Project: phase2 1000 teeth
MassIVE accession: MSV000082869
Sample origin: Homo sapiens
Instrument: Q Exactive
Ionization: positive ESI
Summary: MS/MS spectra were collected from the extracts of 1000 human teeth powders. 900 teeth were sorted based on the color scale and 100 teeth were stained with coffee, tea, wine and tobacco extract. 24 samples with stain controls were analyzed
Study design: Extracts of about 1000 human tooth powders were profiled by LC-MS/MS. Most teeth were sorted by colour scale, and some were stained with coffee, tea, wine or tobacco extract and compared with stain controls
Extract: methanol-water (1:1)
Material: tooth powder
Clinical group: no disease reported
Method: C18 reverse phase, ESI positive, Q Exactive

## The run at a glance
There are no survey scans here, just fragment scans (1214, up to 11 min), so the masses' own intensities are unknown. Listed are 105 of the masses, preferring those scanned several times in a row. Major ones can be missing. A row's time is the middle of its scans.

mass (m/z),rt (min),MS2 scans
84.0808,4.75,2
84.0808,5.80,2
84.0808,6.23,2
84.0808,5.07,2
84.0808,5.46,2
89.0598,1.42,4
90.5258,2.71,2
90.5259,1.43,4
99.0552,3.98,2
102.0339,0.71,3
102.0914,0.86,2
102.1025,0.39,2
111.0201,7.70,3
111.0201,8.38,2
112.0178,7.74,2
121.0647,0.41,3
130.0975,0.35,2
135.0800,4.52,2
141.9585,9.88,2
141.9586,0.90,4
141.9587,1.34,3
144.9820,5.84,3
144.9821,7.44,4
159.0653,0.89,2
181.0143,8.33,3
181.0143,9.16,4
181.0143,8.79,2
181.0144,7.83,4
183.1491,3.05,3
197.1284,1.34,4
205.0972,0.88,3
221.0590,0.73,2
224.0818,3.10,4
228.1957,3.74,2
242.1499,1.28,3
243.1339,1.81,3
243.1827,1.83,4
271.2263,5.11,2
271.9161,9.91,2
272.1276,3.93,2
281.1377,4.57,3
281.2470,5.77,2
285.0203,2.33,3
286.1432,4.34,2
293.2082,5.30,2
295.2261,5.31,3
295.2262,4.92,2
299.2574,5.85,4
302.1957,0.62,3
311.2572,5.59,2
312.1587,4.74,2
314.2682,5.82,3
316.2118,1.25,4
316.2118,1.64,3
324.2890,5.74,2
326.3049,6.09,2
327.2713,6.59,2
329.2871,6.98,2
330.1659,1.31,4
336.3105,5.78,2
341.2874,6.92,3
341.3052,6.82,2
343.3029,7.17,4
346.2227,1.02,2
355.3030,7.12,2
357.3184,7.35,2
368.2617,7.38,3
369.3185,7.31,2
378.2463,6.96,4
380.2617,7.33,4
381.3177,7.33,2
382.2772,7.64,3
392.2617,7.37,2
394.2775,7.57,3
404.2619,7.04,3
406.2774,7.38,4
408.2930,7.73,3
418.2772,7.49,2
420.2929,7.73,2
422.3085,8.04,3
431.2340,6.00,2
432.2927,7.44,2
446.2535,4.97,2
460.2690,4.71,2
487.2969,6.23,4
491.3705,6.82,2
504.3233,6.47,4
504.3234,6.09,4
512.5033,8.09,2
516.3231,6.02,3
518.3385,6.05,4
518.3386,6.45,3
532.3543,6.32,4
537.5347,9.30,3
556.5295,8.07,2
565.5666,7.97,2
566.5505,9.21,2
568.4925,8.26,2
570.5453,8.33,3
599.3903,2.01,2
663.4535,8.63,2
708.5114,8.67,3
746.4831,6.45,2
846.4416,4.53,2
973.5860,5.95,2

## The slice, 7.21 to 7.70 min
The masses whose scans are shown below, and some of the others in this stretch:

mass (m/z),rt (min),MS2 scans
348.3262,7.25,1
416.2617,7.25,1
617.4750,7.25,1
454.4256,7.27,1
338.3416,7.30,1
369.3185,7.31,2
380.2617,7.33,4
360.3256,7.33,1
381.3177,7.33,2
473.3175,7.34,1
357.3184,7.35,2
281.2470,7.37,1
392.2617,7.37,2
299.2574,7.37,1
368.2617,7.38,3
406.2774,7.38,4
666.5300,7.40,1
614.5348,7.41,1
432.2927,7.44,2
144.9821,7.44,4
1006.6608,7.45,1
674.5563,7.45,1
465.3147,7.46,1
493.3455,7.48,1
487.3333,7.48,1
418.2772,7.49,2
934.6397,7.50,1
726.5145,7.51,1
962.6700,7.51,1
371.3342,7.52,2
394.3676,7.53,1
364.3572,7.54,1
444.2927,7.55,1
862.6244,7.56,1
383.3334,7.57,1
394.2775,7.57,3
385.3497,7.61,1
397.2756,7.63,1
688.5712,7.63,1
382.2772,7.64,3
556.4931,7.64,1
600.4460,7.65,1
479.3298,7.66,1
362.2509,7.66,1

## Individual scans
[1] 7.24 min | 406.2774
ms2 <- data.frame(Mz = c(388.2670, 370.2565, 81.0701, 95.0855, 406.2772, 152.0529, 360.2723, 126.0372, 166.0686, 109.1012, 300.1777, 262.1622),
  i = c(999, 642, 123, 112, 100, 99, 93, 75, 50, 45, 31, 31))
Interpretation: Best ion formula, uncertain: C24H40NO2S+.
Assigned peaks:
  81.0701 C6H9+
  95.0855 C7H11+
  109.1012 C8H13+
  126.0372 C6H8NS+
  152.0529 C8H10NS+
  166.0686 C9H12NS+
  360.2723 C23H38NS+ (loss of CH2O2)
  370.2565 C24H36NS+ (loss of 2 H2O)
  388.2670 C24H38NOS+ (loss of H2O)
  406.2772 C24H40NO2S+ precursor

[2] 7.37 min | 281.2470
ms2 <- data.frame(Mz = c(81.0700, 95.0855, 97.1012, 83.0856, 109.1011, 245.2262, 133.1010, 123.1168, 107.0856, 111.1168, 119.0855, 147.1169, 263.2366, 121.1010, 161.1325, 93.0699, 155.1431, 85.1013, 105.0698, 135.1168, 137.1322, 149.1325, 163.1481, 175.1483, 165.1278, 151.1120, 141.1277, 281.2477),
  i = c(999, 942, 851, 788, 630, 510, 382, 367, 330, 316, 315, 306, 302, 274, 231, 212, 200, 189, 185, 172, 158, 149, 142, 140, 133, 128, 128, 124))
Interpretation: Composition C18H33O2+; not identified further. Likely class: Fatty Acyls.
Assigned peaks:
  81.0700 C6H9+
  83.0856 C6H11+
  85.1013 C6H13+
  93.0699 C7H9+
  95.0855 C7H11+
  97.1012 C7H13+
  105.0698 C8H9+
  107.0856 C8H11+
  109.1011 C8H13+
  111.1168 C8H15+
  119.0855 C9H11+
  121.1010 C9H13+
  123.1168 C9H15+
  133.1010 C10H13+
  135.1168 C10H15+
  137.1322 C10H17+
  141.1277 C9H17O+
  147.1169 C11H15+
  149.1325 C11H17+
  151.1120 C10H15O+
  155.1431 C10H19O+
  163.1481 C12H19+
  165.1278 C11H17O+
  245.2262 C18H29+ (loss of 2 H2O)
  263.2366 C18H31O+ (loss of H2O)
  281.2477 C18H33O2+ precursor

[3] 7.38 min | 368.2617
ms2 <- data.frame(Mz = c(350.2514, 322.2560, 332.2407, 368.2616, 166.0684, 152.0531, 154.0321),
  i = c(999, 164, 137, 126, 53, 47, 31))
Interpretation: Best ion formula, uncertain: C21H38NO2S+.
Assigned peaks:
  152.0531 C8H10NS+
  166.0684 C9H12NS+
  322.2560 C20H36NS+ (loss of CH2O2)
  332.2407 C21H34NS+ (loss of 2 H2O)
  350.2514 C21H36NOS+ (loss of H2O)
  368.2616 C21H38NO2S+ precursor

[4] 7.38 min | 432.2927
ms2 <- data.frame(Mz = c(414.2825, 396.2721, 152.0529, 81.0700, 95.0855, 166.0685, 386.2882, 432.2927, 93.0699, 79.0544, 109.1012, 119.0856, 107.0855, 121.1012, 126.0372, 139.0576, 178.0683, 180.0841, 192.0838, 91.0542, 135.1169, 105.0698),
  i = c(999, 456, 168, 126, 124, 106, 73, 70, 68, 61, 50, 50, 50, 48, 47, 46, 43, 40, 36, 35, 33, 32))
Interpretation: Composition C26H42NO2S+; not identified further.
Assigned peaks:
  79.0544 C6H7+
  81.0700 C6H9+
  93.0699 C7H9+
  95.0855 C7H11+
  107.0855 C8H11+
  109.1012 C8H13+
  119.0856 C9H11+
  121.1012 C9H13+
  126.0372 C6H8NS+
  139.0576 C8H11S+
  152.0529 C8H10NS+
  166.0685 C9H12NS+
  178.0683 C10H12NS+
  180.0841 C10H14NS+
  386.2882 C25H40NS+ (loss of CH2O2)
  396.2721 C26H38NS+ (loss of 2 H2O)
  414.2825 C26H40NOS+ (loss of H2O)
  432.2927 C26H42NO2S+ precursor

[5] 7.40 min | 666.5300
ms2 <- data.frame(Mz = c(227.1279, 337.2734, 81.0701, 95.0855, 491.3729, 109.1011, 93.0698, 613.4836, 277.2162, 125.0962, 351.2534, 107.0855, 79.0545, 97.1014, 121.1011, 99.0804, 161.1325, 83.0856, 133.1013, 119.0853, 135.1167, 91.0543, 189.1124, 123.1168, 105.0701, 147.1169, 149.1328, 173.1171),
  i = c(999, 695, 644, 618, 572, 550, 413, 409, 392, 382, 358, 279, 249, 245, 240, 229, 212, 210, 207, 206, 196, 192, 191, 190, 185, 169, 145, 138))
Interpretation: Best ion formula, uncertain: C39H72NO7+.
Assigned peaks:
  79.0545 C6H7+
  81.0701 C6H9+
  83.0856 C6H11+
  91.0543 C7H7+
  93.0698 C7H9+
  95.0855 C7H11+
  97.1014 C7H13+
  99.0804 C6H11O+
  105.0701 C8H9+
  107.0855 C8H11+
  109.1011 C8H13+
  119.0853 C9H11+
  121.1011 C9H13+
  123.1168 C9H15+
  125.0962 C8H13O+
  133.1013 C10H13+
  135.1167 C10H15+
  147.1169 C11H15+
  149.1328 C11H17+
  161.1325 C12H17+
  173.1171 C9H17O3+
  189.1124 C9H17O4+
  227.1279 C12H19O4+
  277.2162 C18H29O2+
  337.2734 C21H37O3+
  351.2534 C21H35O4+
  491.3729 C30H51O5+
  613.4836 C39H65O5+ (loss of 2 H2O + NH3)

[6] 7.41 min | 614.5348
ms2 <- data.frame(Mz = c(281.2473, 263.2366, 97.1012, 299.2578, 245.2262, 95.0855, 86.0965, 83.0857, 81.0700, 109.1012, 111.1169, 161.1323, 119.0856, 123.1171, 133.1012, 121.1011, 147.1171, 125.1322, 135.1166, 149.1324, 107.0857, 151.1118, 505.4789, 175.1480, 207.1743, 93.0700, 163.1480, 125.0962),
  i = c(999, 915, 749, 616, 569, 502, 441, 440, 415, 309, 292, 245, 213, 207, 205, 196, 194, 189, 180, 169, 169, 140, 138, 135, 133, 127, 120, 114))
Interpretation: Best ion formula, uncertain: C36H72NO6+.
Assigned peaks:
  81.0700 C6H9+
  83.0857 C6H11+
  93.0700 C7H9+
  95.0855 C7H11+
  97.1012 C7H13+
  107.0857 C8H11+
  109.1012 C8H13+
  111.1169 C8H15+
  119.0856 C9H11+
  121.1011 C9H13+
  123.1171 C9H15+
  125.0962 C8H13O+
  125.1322 C9H17+
  133.1012 C10H13+
  135.1166 C10H15+
  147.1171 C11H15+
  149.1324 C11H17+
  151.1118 C10H15O+
  161.1323 C12H17+
  163.1480 C12H19+
  175.1480 C13H19+
  207.1743 C14H23O+
  245.2262 C18H29+
  263.2366 C18H31O+
  281.2473 C18H33O2+
  299.2578 C18H35O3+

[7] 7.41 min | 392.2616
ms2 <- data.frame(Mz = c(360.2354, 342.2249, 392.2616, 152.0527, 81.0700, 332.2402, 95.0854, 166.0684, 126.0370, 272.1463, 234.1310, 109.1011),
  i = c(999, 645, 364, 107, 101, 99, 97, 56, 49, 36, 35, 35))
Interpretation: Best ion formula, uncertain: C23H38NO2S+.
Assigned peaks:
  81.0700 C6H9+
  95.0854 C7H11+
  126.0370 C6H8NS+
  152.0527 C8H10NS+
  166.0684 C9H12NS+
  332.2402 C21H34NS+ (loss of C2H4O2)
  342.2249 C22H32NS+
  360.2354 C22H34NOS+ (loss of CH4O)
  392.2616 C23H38NO2S+ precursor

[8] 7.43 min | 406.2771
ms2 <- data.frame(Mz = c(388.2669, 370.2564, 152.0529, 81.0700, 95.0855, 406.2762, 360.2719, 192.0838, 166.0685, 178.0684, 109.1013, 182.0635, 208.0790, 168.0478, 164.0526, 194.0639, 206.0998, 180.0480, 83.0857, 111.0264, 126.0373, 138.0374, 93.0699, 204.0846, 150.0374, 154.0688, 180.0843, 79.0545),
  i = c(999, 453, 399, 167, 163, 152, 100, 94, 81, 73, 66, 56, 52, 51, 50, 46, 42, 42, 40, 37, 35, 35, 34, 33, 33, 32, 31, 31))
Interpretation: Best ion formula, uncertain: C24H40NO2S+.
Assigned peaks:
  81.0700 C6H9+
  95.0855 C7H11+
  109.1013 C8H13+
  152.0529 C8H10NS+
  164.0526 C9H10NS+
  166.0685 C9H12NS+
  168.0478 C8H10NOS+
  178.0684 C10H12NS+
  180.0480 C9H10NOS+
  182.0635 C9H12NOS+
  192.0838 C11H14NS+
  194.0639 C10H12NOS+
  206.0998 C12H16NS+
  208.0790 C11H14NOS+
  360.2719 C23H38NS+ (loss of CH2O2)
  370.2564 C24H36NS+ (loss of 2 H2O)
  388.2669 C24H38NOS+ (loss of H2O)
  406.2762 C24H40NO2S+ precursor

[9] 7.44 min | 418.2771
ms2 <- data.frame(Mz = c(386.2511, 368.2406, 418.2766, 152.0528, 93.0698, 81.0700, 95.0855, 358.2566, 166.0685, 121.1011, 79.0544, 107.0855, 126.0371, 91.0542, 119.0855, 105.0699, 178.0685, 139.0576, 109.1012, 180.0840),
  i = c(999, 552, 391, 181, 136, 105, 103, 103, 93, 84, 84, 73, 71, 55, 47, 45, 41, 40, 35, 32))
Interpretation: Neutral losses: CH4O to 386.2511, C2H4O2 to 358.2566. Ranked ion formulas (unconfirmed): C25H40NO2S+ 0.85. Top candidate: [M+H]+ of C25H39NO2S. If C25H40NO2S+: assigned product ions: 386.2511 C24H36NOS+, 368.2406 C24H34NS+, 358.2566 C23H36NS+, 178.0685 C10H12NS+, 166.0685 C9H12NS+, 152.0528 C8H10NS+, 139.0576 C8H11S+, 126.0371 C6H8NS+, 121.1011 C9H13+, 119.0855 C9H11+, 107.0855 C8H11+, 105.0699 C8H9+, 95.0855 C7H11+, 93.0698 C7H9+, 91.0542 C7H7+, 81.0700 C6H9+, 79.0544 C6H7+. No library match.

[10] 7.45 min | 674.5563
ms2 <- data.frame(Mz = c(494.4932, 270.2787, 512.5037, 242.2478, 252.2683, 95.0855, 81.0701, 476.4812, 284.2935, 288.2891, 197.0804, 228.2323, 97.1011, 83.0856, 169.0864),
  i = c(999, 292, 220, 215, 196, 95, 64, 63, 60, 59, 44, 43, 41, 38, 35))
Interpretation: Composition C38H76NO8+; not identified further. Likely class: Sphingolipids.
Assigned peaks:
  81.0701 C6H9+
  95.0855 C7H11+
  97.1011 C7H13+
  197.0804 C10H13O4+
  228.2323 C14H30NO+
  242.2478 C15H32NO+
  252.2683 C17H34N+
  270.2787 C17H36NO+
  288.2891 C17H38NO2+
  476.4812 C32H62NO+
  494.4932 C32H64NO2+
  512.5037 C32H66NO3+

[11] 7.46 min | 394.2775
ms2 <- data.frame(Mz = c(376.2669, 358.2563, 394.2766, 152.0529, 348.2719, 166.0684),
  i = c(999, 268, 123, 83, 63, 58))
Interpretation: Best ion formula, uncertain: C23H40NO2S+.
Assigned peaks:
  152.0529 C8H10NS+
  166.0684 C9H12NS+
  348.2719 C22H38NS+ (loss of CH2O2)
  358.2563 C23H36NS+ (loss of 2 H2O)
  376.2669 C23H38NOS+ (loss of H2O)
  394.2766 C23H40NO2S+ precursor

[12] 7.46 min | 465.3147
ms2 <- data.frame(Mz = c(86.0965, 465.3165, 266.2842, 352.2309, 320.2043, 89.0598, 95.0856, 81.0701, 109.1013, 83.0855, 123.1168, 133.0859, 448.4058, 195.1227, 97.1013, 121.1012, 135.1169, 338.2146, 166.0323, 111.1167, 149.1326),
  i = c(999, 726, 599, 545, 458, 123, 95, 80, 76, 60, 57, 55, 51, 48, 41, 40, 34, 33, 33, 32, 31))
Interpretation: Ranked ion formulas (unconfirmed): C26H45N2O3S+ 0.68. Top candidate: [M+H]+ of C26H44N2O3S. If C26H45N2O3S+: fragments: 352.2309 C20H34NO2S+, 320.2043 C19H30NOS+, 266.2842 C18H36N+, 123.1168 C9H15+, 121.1012 C9H13+, 109.1013 C8H13+, 97.1013 C7H13+, 95.0856 C7H11+, 86.0965 C5H12N+, 83.0855 C6H11+, 81.0701 C6H9+. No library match.

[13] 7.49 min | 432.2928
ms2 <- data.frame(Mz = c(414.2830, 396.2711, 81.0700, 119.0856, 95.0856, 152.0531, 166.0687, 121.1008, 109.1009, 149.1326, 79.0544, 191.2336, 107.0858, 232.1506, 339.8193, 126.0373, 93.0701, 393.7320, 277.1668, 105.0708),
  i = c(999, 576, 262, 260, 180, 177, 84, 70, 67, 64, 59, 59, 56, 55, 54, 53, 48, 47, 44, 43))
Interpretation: Composition C26H42NO2S+; not identified further.
Assigned peaks:
  79.0544 C6H7+
  81.0700 C6H9+
  93.0701 C7H9+
  95.0856 C7H11+
  105.0708 C8H9+
  107.0858 C8H11+
  109.1009 C8H13+
  119.0856 C9H11+
  121.1008 C9H13+
  126.0373 C6H8NS+
  149.1326 C11H17+
  152.0531 C8H10NS+
  166.0687 C9H12NS+
  396.2711 C26H38NS+ (loss of 2 H2O)
  414.2830 C26H40NOS+ (loss of H2O)

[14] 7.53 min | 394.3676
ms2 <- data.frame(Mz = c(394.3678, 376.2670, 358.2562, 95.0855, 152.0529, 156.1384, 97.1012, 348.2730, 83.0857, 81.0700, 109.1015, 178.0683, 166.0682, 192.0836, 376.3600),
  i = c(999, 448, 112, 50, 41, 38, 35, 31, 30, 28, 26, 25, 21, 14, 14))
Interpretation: Best ion formula, uncertain: C25H48NO2+. This ion alone may not settle the call.

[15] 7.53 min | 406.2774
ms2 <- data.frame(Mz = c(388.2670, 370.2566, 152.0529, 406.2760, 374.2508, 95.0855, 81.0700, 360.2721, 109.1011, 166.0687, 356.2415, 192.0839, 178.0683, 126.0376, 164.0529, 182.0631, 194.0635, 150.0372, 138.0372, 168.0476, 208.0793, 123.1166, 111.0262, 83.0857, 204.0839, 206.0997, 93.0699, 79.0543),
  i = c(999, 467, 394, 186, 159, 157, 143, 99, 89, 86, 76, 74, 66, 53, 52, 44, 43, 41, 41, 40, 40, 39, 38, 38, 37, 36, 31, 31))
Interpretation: Best ion formula, uncertain: C24H40NO2S+.
Assigned peaks:
  81.0700 C6H9+
  95.0855 C7H11+
  109.1011 C8H13+
  126.0376 C6H8NS+
  138.0372 C7H8NS+
  150.0372 C8H8NS+
  152.0529 C8H10NS+
  164.0529 C9H10NS+
  166.0687 C9H12NS+
  168.0476 C8H10NOS+
  178.0683 C10H12NS+
  182.0631 C9H12NOS+
  192.0839 C11H14NS+
  194.0635 C10H12NOS+
  356.2415 C23H34NS+
  360.2721 C23H38NS+ (loss of CH2O2)
  370.2566 C24H36NS+ (loss of 2 H2O)
  374.2508 C23H36NOS+ (loss of CH4O)
  388.2670 C24H38NOS+ (loss of H2O)
  406.2760 C24H40NO2S+ precursor

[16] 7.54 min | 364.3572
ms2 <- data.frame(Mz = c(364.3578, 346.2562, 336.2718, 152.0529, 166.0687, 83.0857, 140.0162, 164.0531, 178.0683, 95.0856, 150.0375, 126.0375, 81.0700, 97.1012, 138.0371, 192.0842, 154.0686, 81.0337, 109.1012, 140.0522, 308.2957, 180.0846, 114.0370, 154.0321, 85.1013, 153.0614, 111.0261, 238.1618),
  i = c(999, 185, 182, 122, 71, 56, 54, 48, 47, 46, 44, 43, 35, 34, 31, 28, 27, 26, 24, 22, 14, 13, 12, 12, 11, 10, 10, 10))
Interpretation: Small ions: 109.1012 C8H13+, 97.1012 C7H13+, 95.0856 C7H11+, 85.1013 C6H13+, 83.0857 C6H11+, 81.0700 C6H9+, 81.0337 C5H5O+. No formula scored well. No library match.

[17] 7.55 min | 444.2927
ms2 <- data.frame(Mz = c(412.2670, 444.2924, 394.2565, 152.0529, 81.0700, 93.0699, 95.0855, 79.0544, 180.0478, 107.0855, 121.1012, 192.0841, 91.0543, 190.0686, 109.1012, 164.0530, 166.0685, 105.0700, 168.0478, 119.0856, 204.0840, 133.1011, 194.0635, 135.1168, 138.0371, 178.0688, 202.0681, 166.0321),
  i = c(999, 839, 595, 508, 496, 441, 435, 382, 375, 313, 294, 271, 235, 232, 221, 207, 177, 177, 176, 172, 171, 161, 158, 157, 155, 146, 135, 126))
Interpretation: Best ion formula, uncertain: C27H42NO2S+.
Assigned peaks:
  79.0544 C6H7+
  81.0700 C6H9+
  91.0543 C7H7+
  93.0699 C7H9+
  95.0855 C7H11+
  105.0700 C8H9+
  107.0855 C8H11+
  109.1012 C8H13+
  119.0856 C9H11+
  121.1012 C9H13+
  133.1011 C10H13+
  135.1168 C10H15+
  138.0371 C7H8NS+
  152.0529 C8H10NS+
  164.0530 C9H10NS+
  166.0321 C8H8NOS+
  166.0685 C9H12NS+
  168.0478 C8H10NOS+
  178.0688 C10H12NS+
  180.0478 C9H10NOS+
  190.0686 C11H12NS+
  192.0841 C11H14NS+
  194.0635 C10H12NOS+
  202.0681 C12H12NS+
  204.0840 C12H14NS+
  394.2565 C26H36NS+
  412.2670 C26H38NOS+ (loss of CH4O)
  444.2924 C27H42NO2S+ precursor

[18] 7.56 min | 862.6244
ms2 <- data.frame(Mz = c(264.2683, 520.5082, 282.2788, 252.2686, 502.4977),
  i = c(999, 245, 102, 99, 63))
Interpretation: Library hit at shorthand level: Hex2Cer 18:1;O2/16:0 | C46H87NO13 | [M+H]+. Compound class: dihexosylceramide.
Assigned peaks:
  252.2686 C17H34N+
  264.2683 C18H34N+
  282.2788 C18H36NO+
  502.4977 C34H64NO+
  520.5082 C34H66NO2+

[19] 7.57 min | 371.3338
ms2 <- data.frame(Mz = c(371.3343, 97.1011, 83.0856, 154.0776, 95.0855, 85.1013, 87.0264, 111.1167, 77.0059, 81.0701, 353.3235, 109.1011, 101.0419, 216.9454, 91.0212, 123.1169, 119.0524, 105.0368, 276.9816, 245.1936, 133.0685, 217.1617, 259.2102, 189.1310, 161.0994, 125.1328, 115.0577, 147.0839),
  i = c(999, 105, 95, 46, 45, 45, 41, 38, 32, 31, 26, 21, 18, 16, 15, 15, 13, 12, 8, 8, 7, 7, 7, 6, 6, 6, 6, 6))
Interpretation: Best ion formula, uncertain: C23H47OS+.
Assigned peaks:
  77.0059 C2H5OS+
  81.0701 C6H9+
  83.0856 C6H11+
  85.1013 C6H13+
  87.0264 C4H7S+
  91.0212 C3H7OS+
  95.0855 C7H11+
  97.1011 C7H13+
  101.0419 C5H9S+
  105.0368 C4H9OS+
  109.1011 C8H13+
  111.1167 C8H15+
  115.0577 C6H11S+
  119.0524 C5H11OS+
  123.1169 C9H15+
  125.1328 C9H17+
  133.0685 C6H13OS+
  147.0839 C7H15OS+
  161.0994 C8H17OS+
  189.1310 C10H21OS+
  217.1617 C12H25OS+
  245.1936 C14H29OS+
  353.3235 C23H45S+ (loss of H2O)
  371.3343 C23H47OS+ precursor

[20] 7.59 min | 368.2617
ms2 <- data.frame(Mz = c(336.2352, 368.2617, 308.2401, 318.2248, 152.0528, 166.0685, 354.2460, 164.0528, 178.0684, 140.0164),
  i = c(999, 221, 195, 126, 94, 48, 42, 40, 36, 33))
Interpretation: C21H38NO2S+; most likely C21H37NO2S as [M+H]+. No structure assigned. Likely class: Azoles.
Assigned peaks:
  152.0528 C8H10NS+
  166.0685 C9H12NS+
  308.2401 C19H34NS+ (loss of C2H4O2)
  318.2248 C20H32NS+
  336.2352 C20H34NOS+ (loss of CH4O)
  354.2460 C20H36NO2S+ (loss of CH2)
  368.2617 C21H38NO2S+ precursor
Structure candidates for C21H37NO2S [M+H]+, most likely first:
  CCCCCCCCCCCCCCCc1sc(C)nc1C(=O)OC (in silico): 0.15
  CCCCCCCCCCCCCCCCc1scnc1C(=O)OC (in silico): 0.06
  methyl 2-amino-5-pentadecylthiophene-3-carboxylate, CCCCCCCCCCCCCCCc1cc(C(=O)OC)c(N)s1: 0.04
  none of these: 0.75

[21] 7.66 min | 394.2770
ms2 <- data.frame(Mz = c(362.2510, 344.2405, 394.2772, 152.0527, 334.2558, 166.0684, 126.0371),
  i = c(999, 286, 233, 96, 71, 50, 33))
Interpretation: Formula C23H39NO2S ([M+H]+), rings plus double bonds: 5. No structure assigned.
Assigned peaks:
  152.0527 C8H10NS+
  166.0684 C9H12NS+
  334.2558 C21H36NS+ (loss of C2H4O2)
  344.2405 C22H34NS+
  362.2510 C22H36NOS+ (loss of CH4O)
  394.2772 C23H40NO2S+ precursor

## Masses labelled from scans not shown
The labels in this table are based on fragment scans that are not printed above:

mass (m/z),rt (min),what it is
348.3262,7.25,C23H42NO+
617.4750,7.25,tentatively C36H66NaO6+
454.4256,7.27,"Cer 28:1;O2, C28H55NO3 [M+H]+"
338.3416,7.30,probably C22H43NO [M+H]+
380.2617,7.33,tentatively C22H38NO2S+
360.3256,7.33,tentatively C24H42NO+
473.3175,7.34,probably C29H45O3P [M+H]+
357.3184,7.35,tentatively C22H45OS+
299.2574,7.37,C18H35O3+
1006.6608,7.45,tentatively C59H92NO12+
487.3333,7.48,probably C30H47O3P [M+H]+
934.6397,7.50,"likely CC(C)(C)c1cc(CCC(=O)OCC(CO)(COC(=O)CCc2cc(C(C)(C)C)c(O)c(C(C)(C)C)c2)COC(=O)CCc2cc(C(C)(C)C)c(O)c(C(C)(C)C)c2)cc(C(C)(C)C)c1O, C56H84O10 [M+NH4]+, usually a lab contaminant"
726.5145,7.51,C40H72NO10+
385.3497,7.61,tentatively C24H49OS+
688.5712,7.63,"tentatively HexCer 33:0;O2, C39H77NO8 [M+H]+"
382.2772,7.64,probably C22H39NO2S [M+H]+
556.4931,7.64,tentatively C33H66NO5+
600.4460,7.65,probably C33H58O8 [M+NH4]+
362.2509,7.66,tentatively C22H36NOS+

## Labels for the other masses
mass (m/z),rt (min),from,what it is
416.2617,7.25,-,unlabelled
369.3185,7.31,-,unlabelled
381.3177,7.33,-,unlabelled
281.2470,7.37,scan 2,C18H33O2+
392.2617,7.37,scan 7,tentatively C23H38NO2S+
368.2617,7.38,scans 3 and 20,probably C21H37NO2S [M+H]+
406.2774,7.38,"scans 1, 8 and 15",tentatively C24H40NO2S+
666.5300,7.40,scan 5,tentatively C39H72NO7+
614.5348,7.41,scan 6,tentatively C36H72NO6+
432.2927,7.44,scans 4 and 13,C26H42NO2S+
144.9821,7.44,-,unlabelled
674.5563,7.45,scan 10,C38H76NO8+
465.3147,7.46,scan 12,unlabelled
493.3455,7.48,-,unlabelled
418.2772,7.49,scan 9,unlabelled
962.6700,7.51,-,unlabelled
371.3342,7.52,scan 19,tentatively C23H47OS+
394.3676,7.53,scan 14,tentatively C25H48NO2+
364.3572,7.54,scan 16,unlabelled
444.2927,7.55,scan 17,tentatively C27H42NO2S+
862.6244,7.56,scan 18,"putatively Hex2Cer 18:1;O2/16:0, C46H87NO13 [M+H]+"
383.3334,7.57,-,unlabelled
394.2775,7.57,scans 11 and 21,probably C23H39NO2S [M+H]+
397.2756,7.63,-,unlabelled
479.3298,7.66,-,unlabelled